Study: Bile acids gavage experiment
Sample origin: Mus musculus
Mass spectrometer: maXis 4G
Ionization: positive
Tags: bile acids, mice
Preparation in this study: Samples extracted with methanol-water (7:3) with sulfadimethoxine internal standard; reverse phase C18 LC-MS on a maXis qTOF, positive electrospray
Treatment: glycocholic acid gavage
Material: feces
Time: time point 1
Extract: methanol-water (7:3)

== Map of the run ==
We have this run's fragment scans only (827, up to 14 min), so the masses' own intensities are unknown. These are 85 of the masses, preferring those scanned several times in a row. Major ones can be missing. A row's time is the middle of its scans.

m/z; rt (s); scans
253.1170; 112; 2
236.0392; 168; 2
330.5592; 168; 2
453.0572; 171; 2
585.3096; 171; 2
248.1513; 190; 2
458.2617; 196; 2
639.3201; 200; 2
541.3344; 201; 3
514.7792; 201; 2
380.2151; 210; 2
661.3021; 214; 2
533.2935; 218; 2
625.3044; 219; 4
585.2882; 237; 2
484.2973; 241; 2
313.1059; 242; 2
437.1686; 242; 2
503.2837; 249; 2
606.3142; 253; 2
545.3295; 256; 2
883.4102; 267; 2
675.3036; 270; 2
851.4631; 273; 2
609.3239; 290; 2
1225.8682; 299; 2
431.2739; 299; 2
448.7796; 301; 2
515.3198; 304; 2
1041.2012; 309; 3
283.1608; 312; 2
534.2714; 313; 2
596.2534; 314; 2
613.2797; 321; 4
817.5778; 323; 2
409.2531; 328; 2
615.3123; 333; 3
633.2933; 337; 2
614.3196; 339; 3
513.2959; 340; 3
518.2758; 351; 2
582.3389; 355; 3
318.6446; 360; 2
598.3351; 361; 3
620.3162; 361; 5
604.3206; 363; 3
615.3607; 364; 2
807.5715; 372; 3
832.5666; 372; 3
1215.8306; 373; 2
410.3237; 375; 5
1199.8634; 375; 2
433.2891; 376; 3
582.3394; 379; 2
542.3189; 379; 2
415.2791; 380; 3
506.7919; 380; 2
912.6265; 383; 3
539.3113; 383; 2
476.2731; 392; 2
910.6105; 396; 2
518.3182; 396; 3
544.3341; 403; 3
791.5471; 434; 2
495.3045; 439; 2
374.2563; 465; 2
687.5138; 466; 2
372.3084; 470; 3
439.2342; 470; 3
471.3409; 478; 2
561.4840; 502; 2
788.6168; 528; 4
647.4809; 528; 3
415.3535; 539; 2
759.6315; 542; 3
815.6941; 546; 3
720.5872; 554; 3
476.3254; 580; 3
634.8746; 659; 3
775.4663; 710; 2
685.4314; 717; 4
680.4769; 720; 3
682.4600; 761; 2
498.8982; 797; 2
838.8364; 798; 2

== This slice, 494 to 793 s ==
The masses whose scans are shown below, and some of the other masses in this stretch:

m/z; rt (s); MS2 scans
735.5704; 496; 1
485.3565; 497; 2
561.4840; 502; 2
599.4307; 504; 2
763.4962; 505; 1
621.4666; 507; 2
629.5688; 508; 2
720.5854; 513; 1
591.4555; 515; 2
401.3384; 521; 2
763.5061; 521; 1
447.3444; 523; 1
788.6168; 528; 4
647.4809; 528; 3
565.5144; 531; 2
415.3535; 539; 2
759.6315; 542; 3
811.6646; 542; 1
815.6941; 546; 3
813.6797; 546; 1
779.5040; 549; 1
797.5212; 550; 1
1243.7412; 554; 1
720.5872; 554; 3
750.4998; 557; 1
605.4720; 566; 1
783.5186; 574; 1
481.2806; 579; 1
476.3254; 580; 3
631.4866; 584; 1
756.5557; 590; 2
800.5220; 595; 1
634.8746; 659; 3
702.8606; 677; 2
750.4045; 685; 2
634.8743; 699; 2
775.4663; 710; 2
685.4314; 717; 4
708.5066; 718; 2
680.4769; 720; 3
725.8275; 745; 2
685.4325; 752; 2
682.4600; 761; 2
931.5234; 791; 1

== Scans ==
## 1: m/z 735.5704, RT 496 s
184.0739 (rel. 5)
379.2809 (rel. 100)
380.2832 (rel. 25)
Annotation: Ion formula C42H80NaO8+; adduct and structure open. Class: Glycerolipids.
Fragment ions: 379.2809: C21H40NaO4+

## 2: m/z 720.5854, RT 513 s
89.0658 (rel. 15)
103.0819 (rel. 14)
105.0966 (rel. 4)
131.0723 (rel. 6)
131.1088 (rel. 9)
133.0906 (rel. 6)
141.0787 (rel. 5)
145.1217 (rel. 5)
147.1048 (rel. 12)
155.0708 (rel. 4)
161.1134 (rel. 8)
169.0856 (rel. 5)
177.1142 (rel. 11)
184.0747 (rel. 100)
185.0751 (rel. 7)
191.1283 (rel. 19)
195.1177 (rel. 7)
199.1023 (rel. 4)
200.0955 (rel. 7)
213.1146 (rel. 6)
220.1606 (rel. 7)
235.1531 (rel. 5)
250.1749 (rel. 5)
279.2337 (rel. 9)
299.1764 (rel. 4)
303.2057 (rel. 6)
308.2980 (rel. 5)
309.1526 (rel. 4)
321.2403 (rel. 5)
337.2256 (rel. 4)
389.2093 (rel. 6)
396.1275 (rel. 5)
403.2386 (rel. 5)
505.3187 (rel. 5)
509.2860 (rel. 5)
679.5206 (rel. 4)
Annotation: [M+H]+ of PC O-32:0, C40H82NO7P (rule-based lipid annotation).
Fragment ions: 299.1764: C16H28O3P+; 279.2337: C18H31O2+; 195.1177: C15H15+; 191.1283: C9H19O4+; 169.0856: C9H13O3+; 155.0708: C8H11O3+; 147.1048: C10H13N+•; 145.1217: C8H17O2+

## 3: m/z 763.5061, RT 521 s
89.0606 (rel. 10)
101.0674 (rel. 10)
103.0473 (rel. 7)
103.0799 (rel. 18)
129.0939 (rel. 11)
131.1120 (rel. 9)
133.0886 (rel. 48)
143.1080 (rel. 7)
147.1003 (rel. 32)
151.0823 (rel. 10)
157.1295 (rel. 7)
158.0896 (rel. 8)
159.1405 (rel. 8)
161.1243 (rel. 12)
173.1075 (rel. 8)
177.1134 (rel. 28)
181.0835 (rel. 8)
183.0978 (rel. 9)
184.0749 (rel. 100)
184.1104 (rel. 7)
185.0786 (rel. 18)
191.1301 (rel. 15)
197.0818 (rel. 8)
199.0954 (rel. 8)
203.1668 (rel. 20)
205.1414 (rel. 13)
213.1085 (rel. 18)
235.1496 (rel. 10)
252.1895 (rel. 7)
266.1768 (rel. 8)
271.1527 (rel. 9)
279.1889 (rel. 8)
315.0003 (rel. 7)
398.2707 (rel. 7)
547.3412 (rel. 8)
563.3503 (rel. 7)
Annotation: Low-mass fragments fit 143.1080 C8H15O2+, 89.0606 C4H9O2+. No confident formula. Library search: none.

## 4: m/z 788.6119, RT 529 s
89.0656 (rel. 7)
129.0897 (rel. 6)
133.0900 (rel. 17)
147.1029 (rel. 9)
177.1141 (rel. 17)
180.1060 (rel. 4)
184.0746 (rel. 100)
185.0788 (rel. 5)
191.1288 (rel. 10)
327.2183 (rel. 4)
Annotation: phosphatidylcholine; PC 36:1; C44H86NO8P; [M+H]+. Sum composition; the individual chains are not resolved.
Fragment ions: 327.2183: C18H31O5+; 191.1288: C9H19O4+; 147.1029: C7H15O3+; 133.0900: C9H11N+•

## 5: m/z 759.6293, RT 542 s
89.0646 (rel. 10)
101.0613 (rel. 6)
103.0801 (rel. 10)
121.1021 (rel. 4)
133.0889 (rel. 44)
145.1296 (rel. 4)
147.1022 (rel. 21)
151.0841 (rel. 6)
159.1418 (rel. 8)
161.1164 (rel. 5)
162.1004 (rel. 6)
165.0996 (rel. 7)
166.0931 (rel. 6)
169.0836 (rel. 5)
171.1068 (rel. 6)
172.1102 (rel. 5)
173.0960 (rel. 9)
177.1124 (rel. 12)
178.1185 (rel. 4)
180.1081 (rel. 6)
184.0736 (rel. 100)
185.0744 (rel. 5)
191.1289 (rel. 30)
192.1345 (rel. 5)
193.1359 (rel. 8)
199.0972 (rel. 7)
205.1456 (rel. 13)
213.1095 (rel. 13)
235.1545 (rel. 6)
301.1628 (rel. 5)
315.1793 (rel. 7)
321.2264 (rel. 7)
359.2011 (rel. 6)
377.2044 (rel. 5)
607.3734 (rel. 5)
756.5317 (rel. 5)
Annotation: Fragments are those of a sphingomyelin. Mass fits SM 38:1;O2, C43H87N2O6P, as [M+H]+. Only the total of carbons and double bonds is known.
Fragment ions: 184.0736: C5H15NO4P+; 173.0960: C12H13O+; 161.1164: C8H17O3+; 147.1022: C7H15O3+; 121.1021: C9H13+

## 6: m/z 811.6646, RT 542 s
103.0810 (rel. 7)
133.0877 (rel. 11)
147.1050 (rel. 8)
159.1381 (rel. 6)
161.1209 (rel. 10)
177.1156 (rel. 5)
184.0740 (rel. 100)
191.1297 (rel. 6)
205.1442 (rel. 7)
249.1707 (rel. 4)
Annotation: SM 42:3;O2, C47H91N2O6P, [M+H]+; sphingomyelin by its class-specific fragments.
Fragment ions: 184.0740: C5H15NO4P+; 159.1381: C9H19O2+

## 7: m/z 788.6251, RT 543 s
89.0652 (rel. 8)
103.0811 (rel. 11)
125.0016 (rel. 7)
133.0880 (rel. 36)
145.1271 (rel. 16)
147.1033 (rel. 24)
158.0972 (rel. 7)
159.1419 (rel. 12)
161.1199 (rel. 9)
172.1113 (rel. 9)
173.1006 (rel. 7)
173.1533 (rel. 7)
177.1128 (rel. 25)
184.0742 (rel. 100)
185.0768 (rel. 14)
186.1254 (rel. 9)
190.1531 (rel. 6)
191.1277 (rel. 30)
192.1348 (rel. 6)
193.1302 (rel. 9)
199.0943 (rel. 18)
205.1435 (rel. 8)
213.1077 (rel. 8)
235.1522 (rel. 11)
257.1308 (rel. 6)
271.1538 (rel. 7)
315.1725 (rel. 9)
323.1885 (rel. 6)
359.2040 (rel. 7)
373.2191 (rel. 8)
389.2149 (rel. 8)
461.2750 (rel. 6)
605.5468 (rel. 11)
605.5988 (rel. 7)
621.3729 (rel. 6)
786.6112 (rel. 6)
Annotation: Low-mass fragments fit 158.0972 C11H12N+. No confident formula. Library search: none.

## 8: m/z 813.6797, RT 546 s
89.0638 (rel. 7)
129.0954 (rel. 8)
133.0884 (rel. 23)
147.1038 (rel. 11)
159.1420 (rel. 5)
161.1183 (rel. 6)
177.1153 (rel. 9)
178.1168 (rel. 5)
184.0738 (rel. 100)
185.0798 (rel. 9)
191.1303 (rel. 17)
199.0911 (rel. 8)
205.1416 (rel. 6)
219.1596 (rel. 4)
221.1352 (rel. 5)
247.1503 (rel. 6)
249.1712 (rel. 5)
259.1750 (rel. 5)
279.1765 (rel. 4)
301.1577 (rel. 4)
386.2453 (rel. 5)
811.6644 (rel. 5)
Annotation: SM 42:2;O2, C47H93N2O6P, [M+H]+; sphingomyelin by its class-specific fragments.
Fragment ions: 386.2453: C20H37NO4P+; 279.1765: C20H23O+; 247.1503: C19H19+; 184.0738: C5H15NO4P+; 161.1183: C8H17O3+

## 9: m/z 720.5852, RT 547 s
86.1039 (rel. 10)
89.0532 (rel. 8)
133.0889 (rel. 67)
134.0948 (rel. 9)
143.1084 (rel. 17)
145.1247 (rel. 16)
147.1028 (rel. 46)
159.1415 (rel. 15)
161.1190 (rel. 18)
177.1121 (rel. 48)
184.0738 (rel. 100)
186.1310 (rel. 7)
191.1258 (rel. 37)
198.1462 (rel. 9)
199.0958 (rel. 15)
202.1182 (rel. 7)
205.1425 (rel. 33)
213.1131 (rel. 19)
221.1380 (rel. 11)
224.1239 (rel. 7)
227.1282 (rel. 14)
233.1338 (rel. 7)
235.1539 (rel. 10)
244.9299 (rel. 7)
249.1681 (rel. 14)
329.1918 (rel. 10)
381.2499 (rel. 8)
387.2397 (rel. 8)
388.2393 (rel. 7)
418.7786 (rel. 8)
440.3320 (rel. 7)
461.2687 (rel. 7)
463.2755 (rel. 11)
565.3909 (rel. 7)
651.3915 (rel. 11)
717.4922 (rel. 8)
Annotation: Lipid: PC O-32:0 (C40H82NO7P, [M+H]+). Only the total of carbons and double bonds is known.
Fragment ions: 233.1338: C18H17+; 227.1282: C12H19O4+; 213.1131: C11H17O4+; 205.1425: C10H21O4+; 199.0958: C10H15O4+; 184.0738: C5H15NO4P+; 161.1190: C11H15N+•; 147.1028: C7H15O3+

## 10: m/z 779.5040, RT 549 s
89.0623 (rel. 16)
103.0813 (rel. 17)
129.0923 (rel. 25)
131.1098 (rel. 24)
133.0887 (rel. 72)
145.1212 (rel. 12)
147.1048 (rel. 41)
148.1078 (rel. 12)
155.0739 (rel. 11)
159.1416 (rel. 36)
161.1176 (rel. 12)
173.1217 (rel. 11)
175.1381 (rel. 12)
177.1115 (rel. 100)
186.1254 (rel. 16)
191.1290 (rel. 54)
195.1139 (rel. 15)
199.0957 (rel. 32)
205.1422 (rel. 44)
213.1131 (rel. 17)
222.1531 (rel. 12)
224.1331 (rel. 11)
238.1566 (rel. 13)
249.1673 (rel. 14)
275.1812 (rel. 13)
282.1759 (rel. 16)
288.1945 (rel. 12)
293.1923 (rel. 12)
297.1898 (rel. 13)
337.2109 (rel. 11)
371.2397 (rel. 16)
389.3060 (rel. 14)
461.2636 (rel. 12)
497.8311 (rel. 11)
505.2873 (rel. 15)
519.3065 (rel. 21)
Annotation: Low-mass fragments fit 129.0923 C7H13O2+. No confident formula. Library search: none.

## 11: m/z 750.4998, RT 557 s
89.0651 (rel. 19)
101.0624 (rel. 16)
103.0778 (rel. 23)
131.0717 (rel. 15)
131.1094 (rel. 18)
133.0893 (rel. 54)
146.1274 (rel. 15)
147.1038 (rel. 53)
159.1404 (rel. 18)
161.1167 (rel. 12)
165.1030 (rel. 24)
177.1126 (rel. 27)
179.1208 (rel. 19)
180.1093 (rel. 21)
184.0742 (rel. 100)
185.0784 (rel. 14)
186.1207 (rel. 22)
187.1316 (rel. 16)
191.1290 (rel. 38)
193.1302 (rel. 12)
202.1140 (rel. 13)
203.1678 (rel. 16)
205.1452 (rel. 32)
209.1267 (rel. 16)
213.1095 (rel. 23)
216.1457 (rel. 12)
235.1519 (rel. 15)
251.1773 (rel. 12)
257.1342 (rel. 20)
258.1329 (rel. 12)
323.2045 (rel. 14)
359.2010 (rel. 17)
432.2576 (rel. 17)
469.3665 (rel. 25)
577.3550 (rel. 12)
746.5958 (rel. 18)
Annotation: Fragments are those of a phosphatidylcholine. Mass fits PC 34:6, C42H72NO8P, as [M+H]+.
Fragment ions: 577.3550: C32H52NO6P+•; 258.1329: C12H20NO5+; 257.1342: C20H17+; 251.1773: C12H28O3P+; 205.1452: C10H21O4+; 203.1678: C14H21N+•; 191.1290: C9H19O4+; 184.0742: C5H15NO4P+; 161.1167: C8H17O3+; 147.1038: C10H13N+•; 133.0893: C9H11N+•; 131.0717: C6H11O3+

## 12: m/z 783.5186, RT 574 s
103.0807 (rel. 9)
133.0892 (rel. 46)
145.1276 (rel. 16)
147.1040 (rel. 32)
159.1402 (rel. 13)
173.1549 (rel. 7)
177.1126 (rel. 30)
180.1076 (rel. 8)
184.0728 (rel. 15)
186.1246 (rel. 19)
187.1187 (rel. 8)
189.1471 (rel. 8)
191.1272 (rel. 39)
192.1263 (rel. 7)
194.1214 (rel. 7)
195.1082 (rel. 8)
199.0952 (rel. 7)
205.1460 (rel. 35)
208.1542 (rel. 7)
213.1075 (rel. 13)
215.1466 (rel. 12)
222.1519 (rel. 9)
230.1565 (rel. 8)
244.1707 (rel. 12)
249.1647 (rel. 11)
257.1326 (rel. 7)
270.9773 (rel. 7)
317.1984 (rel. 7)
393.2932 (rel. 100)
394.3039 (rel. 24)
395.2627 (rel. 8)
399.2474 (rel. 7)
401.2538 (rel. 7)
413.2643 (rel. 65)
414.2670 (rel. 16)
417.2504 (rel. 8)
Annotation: Low-mass fragments fit 173.1549 C10H21O2+. No confident formula. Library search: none.

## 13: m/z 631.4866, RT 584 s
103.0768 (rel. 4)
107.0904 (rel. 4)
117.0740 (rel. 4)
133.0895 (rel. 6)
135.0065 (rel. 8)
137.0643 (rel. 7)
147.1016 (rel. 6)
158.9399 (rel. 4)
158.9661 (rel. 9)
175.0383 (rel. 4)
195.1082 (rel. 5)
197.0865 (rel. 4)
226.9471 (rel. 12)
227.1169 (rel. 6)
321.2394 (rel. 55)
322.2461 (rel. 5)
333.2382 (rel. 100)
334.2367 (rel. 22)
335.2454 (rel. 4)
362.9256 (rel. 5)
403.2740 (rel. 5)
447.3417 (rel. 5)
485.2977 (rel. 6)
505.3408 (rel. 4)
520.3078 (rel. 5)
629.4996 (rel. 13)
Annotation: Ion formula probably C37H68NaO6+.
Fragment ions: 447.3417: C26H48NaO4+; 333.2382: C19H34NaO3+; 321.2394: C18H34NaO3+; 175.0383: C10H7O3+; 147.1016: C7H15O3+; 135.0065: C5H4NaO3+; 103.0768: C5H11O2+

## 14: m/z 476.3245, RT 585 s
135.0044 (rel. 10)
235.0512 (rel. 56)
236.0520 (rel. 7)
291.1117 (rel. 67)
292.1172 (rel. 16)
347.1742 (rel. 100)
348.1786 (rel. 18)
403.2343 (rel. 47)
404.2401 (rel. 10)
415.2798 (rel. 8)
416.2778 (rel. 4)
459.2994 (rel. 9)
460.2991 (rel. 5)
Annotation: No confident formula. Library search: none.

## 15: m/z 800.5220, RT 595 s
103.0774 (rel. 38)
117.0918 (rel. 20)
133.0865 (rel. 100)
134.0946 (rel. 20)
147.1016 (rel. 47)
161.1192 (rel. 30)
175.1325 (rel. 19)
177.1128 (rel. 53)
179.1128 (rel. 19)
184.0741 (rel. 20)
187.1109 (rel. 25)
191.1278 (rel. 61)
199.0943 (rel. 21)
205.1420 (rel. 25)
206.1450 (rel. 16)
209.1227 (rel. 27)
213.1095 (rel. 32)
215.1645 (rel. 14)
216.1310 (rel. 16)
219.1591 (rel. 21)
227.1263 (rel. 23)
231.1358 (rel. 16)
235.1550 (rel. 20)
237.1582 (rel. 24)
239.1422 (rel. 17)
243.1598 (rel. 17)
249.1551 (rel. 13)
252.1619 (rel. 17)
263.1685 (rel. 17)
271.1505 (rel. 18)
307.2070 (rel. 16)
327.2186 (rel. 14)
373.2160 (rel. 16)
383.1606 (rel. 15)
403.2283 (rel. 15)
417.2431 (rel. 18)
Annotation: Low-mass fragments fit 117.0918 C6H13O2+. No confident formula. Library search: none.

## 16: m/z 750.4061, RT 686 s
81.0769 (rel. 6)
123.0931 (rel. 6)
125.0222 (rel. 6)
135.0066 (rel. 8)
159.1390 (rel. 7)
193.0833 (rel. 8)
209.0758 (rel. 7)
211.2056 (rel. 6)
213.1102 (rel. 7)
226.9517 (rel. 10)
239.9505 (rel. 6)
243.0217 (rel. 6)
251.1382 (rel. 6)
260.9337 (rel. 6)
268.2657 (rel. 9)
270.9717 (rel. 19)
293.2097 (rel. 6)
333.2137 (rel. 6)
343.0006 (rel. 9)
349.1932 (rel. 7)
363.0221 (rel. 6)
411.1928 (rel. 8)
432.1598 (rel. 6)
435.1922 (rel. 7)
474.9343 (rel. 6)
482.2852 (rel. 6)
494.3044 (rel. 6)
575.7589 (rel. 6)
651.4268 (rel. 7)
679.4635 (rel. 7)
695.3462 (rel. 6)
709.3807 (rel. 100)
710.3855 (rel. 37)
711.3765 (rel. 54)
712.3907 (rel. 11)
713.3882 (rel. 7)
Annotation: Low-mass fragments fit 159.1390 C9H19O2+, 123.0931 C7H11N2+. No confident formula. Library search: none.

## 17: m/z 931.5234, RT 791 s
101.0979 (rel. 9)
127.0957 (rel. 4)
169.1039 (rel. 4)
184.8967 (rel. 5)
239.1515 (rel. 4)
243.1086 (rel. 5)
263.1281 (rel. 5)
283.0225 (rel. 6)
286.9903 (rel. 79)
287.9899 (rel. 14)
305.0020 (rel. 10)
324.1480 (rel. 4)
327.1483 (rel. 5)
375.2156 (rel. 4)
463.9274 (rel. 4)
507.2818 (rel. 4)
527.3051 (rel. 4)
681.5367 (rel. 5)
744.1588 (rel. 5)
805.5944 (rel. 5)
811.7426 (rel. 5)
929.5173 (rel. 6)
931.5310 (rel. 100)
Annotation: Ion C49H81NaO13P+, likely [M+Na]+ of C49H81O13P; structure open.
Fragment ions: 931.5310: precursor; 263.1281: C15H19O4+; 243.1086: C8H19O8+

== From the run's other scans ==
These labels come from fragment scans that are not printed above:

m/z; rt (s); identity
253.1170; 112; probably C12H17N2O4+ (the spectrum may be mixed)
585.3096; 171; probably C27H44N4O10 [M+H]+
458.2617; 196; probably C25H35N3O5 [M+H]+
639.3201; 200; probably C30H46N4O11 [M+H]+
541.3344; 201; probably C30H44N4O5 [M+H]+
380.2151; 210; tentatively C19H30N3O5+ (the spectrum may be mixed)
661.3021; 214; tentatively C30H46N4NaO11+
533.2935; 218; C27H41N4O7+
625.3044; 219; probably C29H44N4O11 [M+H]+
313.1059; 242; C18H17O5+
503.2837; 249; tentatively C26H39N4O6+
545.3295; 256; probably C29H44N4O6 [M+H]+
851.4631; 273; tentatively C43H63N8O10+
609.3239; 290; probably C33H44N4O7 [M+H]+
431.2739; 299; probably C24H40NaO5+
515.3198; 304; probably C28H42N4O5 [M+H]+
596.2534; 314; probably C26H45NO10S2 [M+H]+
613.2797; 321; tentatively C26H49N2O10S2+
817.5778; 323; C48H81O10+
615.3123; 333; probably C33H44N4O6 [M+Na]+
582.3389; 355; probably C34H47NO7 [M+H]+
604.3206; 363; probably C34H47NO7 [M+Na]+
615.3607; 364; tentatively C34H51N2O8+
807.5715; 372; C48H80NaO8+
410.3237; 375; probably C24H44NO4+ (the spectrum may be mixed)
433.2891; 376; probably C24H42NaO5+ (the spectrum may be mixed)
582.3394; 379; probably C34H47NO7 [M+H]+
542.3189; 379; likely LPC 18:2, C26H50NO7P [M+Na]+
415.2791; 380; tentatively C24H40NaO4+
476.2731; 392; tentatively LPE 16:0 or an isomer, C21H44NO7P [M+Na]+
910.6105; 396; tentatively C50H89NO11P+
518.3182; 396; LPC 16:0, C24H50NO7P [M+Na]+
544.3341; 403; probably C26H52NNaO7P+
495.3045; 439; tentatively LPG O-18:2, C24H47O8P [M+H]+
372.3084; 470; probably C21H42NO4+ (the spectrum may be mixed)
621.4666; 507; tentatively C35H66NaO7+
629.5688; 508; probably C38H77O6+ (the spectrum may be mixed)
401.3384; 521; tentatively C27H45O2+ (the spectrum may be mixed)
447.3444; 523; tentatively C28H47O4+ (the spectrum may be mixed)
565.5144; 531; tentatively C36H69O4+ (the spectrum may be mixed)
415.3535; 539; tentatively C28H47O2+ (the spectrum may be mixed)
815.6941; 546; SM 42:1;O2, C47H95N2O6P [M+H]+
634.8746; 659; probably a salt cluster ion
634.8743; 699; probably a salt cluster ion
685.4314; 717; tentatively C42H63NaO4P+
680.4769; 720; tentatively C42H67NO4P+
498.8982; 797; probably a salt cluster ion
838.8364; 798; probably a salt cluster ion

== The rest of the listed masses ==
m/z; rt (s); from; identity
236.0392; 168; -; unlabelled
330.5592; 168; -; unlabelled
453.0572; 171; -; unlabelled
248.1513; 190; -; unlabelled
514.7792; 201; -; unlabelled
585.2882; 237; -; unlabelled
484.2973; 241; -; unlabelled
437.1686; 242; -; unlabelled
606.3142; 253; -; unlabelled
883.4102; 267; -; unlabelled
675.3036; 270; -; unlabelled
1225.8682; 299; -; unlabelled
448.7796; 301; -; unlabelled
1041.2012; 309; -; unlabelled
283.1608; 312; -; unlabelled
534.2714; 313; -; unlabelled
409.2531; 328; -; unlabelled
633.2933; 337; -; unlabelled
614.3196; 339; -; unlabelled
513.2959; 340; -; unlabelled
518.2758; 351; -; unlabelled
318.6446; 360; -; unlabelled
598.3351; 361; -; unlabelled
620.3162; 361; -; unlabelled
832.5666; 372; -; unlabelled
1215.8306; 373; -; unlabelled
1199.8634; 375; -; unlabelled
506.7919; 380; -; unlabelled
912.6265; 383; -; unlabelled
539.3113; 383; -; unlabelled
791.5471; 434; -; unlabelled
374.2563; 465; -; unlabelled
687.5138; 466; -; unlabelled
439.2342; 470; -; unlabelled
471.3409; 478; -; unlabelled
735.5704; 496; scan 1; C42H80NaO8+
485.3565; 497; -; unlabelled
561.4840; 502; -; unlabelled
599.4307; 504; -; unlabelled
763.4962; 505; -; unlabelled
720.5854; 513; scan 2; PC O-32:0, C40H82NO7P [M+H]+
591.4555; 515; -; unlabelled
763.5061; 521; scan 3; unlabelled
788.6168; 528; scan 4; PC 36:1, C44H86NO8P [M+H]+
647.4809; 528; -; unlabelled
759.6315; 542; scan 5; SM 38:1;O2, C43H87N2O6P [M+H]+
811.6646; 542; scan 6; SM 42:3;O2, C47H91N2O6P [M+H]+
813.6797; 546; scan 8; SM 42:2;O2, C47H93N2O6P [M+H]+
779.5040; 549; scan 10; unlabelled
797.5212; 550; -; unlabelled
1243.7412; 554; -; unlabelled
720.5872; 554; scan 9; PC O-32:0, C40H82NO7P [M+H]+
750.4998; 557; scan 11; PC 34:6, C42H72NO8P [M+H]+
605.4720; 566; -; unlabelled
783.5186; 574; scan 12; unlabelled
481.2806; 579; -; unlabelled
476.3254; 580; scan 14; unlabelled
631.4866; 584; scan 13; tentatively C37H68NaO6+
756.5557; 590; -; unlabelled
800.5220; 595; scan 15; unlabelled
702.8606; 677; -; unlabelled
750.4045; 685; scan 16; unlabelled
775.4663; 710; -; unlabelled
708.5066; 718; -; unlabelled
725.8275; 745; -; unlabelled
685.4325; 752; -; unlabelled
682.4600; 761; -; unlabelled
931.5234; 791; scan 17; probably C49H81O13P [M+Na]+